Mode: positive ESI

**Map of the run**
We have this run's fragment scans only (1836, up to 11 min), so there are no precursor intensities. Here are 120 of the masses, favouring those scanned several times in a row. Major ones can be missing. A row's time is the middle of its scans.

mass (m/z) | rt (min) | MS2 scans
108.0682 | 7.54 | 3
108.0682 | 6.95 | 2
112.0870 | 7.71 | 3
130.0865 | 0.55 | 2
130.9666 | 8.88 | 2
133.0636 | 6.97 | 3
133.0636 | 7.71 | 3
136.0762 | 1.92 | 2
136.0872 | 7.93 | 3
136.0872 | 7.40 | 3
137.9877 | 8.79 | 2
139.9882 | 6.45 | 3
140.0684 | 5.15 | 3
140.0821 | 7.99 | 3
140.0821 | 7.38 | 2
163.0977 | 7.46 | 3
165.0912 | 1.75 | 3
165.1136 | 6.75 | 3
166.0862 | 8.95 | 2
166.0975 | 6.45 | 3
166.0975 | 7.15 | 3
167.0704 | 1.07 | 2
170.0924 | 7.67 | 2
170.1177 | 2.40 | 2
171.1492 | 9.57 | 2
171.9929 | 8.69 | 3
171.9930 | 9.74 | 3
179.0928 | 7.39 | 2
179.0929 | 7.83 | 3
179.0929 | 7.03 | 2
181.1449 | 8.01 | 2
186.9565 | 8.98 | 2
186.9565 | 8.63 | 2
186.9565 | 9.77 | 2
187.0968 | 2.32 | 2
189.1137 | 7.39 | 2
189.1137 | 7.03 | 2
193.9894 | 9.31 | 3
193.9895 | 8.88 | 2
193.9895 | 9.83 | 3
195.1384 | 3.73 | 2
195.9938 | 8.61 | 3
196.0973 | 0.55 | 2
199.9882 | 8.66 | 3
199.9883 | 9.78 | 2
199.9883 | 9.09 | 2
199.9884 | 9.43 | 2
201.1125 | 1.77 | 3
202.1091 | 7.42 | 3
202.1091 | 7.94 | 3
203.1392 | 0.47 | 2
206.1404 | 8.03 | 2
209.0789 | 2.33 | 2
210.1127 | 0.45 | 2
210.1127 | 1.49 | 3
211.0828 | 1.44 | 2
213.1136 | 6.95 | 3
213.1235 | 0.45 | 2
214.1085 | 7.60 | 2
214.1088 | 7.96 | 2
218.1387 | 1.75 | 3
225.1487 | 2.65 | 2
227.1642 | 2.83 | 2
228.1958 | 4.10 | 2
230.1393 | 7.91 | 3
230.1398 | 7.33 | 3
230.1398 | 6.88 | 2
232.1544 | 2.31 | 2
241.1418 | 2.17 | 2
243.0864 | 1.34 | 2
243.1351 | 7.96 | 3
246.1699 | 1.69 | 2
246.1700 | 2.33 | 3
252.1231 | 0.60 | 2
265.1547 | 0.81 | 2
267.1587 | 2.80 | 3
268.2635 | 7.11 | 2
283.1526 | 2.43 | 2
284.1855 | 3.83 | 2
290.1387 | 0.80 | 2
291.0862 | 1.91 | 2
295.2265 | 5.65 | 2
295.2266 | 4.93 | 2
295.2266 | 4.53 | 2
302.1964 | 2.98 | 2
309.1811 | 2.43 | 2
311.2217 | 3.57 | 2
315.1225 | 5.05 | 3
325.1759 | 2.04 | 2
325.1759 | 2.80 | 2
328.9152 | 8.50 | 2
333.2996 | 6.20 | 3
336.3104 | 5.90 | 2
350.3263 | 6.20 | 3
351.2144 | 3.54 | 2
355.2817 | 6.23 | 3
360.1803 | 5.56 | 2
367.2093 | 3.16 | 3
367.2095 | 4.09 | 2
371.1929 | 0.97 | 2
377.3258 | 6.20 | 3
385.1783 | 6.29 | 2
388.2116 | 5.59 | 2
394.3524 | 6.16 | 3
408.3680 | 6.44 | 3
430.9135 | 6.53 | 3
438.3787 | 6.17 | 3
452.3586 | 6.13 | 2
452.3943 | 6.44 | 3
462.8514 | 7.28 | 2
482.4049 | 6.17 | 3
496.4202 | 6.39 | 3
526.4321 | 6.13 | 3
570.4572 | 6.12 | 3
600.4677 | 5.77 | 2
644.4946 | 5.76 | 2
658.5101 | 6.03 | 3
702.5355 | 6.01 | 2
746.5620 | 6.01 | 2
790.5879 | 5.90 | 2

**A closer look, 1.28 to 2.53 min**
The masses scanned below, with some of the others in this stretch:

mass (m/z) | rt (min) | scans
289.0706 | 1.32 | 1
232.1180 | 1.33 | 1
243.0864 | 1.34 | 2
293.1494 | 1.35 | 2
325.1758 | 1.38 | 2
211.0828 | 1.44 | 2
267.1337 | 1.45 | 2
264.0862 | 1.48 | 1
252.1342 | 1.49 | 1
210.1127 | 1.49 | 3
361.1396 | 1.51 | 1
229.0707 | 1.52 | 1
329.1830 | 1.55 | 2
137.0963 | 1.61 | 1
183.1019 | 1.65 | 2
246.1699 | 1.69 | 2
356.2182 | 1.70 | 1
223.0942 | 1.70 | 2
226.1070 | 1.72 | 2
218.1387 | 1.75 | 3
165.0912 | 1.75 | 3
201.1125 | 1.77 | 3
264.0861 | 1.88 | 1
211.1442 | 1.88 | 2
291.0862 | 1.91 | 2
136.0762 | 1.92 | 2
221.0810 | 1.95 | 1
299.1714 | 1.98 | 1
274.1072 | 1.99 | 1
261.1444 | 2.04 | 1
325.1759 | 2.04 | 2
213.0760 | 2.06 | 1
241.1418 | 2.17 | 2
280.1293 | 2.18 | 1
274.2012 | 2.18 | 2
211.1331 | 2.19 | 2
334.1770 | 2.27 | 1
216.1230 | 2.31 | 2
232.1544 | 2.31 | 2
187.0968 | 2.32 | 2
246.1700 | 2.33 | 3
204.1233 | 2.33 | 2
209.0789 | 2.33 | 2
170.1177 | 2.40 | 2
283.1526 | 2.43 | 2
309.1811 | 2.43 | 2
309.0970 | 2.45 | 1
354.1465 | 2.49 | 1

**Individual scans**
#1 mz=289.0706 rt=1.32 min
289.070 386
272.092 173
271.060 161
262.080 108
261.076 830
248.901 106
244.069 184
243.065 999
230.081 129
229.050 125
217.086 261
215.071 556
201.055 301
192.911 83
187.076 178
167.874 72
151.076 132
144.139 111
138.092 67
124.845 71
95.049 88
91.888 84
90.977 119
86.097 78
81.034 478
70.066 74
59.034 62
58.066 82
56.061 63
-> C15H13O6+; most likely C15H12O6 as [M+H]+. No structure assigned. Estimated probability 0.83.

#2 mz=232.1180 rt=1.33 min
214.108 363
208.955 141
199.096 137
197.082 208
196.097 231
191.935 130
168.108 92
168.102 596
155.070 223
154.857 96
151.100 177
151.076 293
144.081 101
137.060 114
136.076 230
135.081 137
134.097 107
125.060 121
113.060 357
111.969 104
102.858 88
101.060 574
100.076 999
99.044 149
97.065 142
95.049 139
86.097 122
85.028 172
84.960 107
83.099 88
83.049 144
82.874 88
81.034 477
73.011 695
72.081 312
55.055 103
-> Fragment formulas: 214.108 C10H16NO4+, 168.102 C9H14NO2+, 113.060 C6H9O2+, 101.060 C5H9O2+, 100.076 C5H10NO+, 81.034 C5H5O+. C10H18NO5+; most likely C10H17NO5 as [M+H]+. No structure assigned. Estimated probability 0.74.

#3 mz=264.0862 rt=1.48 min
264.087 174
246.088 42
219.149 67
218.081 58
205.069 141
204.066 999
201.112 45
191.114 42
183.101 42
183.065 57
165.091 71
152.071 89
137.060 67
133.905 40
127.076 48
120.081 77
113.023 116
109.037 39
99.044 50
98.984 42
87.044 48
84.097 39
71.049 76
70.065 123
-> C13H14NO5+; most likely C13H13NO5 as [M+H]+. No structure assigned. Estimated probability 0.75.

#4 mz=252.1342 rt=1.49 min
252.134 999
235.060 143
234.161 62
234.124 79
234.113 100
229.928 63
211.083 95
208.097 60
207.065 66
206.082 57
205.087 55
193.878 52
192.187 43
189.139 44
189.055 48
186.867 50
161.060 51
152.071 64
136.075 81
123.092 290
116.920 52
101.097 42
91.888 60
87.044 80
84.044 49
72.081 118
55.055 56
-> Ion formula probably C12H18N3O3+. Another ion of the same compound would help confirm this. Estimated probability 0.85.

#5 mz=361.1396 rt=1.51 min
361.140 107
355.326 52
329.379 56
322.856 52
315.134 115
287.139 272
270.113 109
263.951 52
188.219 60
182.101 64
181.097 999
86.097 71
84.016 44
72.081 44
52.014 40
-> Assigned product ions: 315.134 C17H19N2O4+, 287.139 C16H19N2O3+, 270.113 C16H16NO3+, 181.097 C9H13N2O2+. C18H21N2O6+; most likely C18H20N2O6 as [M+H]+. No structure assigned. Estimated probability 0.90.

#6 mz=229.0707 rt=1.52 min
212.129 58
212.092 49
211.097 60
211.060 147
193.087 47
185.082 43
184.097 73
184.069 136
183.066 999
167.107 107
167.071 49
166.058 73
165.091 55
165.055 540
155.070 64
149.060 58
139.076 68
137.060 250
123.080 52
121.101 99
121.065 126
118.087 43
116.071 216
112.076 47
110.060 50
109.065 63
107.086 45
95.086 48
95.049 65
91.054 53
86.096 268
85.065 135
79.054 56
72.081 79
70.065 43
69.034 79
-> Formula C10H12O6 ([M+H]+), rings plus double bonds: 5. No structure assigned.

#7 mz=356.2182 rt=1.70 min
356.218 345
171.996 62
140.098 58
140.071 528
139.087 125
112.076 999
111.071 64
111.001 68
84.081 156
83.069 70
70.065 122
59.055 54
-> Assigned ions: 140.071 C7H10NO2+, 139.087 C7H11N2O+, 112.076 C6H10NO+, 84.081 C5H10N+, 70.065 C4H8N+. C17H30N3O5+; most likely C17H29N3O5 as [M+H]+. No structure assigned. Estimated probability 0.95.

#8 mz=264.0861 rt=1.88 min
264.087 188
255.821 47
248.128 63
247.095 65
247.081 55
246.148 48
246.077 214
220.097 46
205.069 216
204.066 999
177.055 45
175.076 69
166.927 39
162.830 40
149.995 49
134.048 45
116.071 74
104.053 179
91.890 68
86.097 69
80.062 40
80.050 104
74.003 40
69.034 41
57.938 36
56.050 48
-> C13H14NO5+; most likely C13H13NO5 as [M+H]+. No structure assigned. Estimated probability 0.71.

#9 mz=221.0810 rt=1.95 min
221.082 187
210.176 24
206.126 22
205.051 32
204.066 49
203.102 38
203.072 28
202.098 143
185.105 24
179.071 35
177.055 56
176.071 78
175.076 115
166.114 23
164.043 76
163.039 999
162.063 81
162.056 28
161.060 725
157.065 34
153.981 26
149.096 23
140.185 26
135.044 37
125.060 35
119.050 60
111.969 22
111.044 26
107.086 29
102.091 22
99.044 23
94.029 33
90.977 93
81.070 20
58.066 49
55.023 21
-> The ion is C12H13O4+. Estimated probability 1.00.

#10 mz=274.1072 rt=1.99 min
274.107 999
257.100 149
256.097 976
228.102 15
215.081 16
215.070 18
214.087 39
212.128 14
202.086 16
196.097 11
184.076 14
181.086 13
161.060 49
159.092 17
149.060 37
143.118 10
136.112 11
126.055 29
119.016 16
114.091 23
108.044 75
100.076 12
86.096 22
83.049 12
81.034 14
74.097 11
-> C15H16NO4+; most likely C15H15NO4 as [M+H]+. No structure assigned. Estimated probability 0.74.

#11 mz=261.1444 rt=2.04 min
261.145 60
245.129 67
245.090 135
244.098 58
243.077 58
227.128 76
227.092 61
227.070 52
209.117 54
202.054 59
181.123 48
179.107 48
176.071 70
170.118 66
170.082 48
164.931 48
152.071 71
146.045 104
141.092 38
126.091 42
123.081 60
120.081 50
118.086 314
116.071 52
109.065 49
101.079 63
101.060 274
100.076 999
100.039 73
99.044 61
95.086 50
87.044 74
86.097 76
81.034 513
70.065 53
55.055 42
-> Fragment formulas: 118.086 C5H12NO2+, 100.076 C5H10NO+, 81.034 C5H5O+. C11H21N2O5+; most likely C11H20N2O5 as [M+H]+. No structure assigned. Estimated probability 0.84.

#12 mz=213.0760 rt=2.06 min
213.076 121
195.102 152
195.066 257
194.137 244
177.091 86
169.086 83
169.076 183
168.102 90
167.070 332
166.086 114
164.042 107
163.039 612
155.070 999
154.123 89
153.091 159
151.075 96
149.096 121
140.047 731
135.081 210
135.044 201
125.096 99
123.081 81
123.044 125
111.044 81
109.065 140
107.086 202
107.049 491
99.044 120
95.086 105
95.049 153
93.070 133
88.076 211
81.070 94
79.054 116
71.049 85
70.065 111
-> Assigned ions: 167.070 C9H11O3+, 163.039 C9H7O3+, 155.070 C8H11O3+, 107.049 C7H7O+. Level 4: C10H12O5 | [M+H]+.

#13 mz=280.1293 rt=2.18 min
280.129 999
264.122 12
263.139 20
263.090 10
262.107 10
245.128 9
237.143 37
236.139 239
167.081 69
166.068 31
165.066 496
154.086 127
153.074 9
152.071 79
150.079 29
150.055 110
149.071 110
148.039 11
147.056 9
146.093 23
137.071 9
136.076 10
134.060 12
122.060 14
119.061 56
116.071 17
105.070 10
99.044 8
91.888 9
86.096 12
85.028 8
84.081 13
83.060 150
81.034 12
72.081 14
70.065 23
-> Assigned ions: 236.139 C12H18N3O2+, 165.066 C8H9N2O2+, 83.060 C4H7N2+. Ion C13H18N3O4+; neutral C13H17N3O4, RDBE 7; structure open.

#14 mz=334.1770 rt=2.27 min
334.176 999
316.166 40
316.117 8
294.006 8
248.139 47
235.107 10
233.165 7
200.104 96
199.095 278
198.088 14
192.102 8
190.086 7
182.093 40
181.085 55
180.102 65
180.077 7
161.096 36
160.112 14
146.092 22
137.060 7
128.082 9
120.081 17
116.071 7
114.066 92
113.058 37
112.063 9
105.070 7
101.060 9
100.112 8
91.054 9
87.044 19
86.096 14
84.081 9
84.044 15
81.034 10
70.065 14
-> Ion formula probably C17H24N3O4+. Estimated probability 0.64.

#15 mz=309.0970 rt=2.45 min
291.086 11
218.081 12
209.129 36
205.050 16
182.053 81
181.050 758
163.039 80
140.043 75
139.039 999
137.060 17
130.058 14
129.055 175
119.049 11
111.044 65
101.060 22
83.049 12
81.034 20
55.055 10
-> Ion formula probably C15H17O7+. Estimated probability 0.88.

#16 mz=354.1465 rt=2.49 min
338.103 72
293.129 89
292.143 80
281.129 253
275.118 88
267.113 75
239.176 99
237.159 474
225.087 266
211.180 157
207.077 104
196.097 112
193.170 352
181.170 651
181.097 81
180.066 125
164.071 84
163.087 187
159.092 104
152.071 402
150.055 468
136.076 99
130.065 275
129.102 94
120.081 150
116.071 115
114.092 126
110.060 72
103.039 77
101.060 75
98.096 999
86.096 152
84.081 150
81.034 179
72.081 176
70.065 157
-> Ion formula probably C19H20N3O4+. Estimated probability 0.58.
Structure candidates for C19H19N3O4 [M+H]+, most likely first:
  Cc1ncc(CO)c(C2NC(C(=O)O)Cc3c2[nH]c2ccccc32)c1O 0.44
  other 0.56

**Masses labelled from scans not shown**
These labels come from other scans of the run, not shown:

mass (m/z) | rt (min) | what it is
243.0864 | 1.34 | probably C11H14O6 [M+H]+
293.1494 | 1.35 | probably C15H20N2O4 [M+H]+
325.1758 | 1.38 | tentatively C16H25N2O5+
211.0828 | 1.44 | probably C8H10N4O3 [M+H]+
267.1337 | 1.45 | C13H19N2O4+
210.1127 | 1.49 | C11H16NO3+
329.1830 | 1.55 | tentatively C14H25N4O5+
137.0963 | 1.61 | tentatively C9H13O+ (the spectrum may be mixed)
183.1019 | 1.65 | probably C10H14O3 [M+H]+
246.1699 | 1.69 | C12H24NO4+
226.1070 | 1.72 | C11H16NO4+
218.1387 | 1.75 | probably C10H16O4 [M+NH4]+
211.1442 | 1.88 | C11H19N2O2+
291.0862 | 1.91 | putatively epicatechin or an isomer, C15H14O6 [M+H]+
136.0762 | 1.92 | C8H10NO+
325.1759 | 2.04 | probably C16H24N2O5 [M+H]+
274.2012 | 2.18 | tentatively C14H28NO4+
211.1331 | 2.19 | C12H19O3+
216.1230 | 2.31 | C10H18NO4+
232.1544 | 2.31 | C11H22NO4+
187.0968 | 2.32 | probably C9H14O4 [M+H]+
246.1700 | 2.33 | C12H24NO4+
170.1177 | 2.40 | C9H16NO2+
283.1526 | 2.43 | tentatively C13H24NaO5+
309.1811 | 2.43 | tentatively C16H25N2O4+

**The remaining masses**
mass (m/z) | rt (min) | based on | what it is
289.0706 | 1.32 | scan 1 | probably C15H12O6 [M+H]+
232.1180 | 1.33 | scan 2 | probably C10H17NO5 [M+H]+
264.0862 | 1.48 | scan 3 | probably C13H13NO5 [M+H]+
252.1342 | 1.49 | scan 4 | tentatively C12H18N3O3+
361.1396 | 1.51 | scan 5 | probably C18H20N2O6 [M+H]+
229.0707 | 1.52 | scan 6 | probably C10H12O6 [M+H]+
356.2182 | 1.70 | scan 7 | probably C17H29N3O5 [M+H]+
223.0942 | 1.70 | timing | probably [M+Na]+ of the molecule that gives 218.1387 (C10H16O4)
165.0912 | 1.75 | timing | probably [M+H-2H2O]+ of the molecule that gives 218.1387 (C10H16O4)
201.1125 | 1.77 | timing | probably [M+H]+ of the molecule that gives 218.1387 (C10H16O4)
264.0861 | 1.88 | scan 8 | probably C13H13NO5 [M+H]+
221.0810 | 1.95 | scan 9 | C12H13O4+
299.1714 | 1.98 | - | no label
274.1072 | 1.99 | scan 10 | probably C15H15NO4 [M+H]+
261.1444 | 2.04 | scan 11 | probably C11H20N2O5 [M+H]+
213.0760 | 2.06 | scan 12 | probably C10H12O5 [M+H]+
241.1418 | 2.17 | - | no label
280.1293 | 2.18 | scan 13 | C13H18N3O4+
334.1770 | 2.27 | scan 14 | tentatively C17H24N3O4+
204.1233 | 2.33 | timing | probably [M+NH4]+ of the molecule that gives 187.0968 (C9H14O4)
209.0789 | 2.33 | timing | probably [M+Na]+ of the molecule that gives 187.0968 (C9H14O4)
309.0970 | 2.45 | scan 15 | tentatively C15H17O7+
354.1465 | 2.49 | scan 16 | tentatively C19H20N3O4+

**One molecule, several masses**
- At 1.75 min, 4 masses probably come from one molecule, C10H16O4: 218.1387 [M+NH4]+, 201.1125 [M+H]+, 223.0942 [M+Na]+ and 165.0912 [M+H-2H2O]+.
- At 2.32 min, 3 masses probably come from one molecule, C9H14O4: 187.0968 [M+H]+, 209.0789 [M+Na]+ and 204.1233 [M+NH4]+.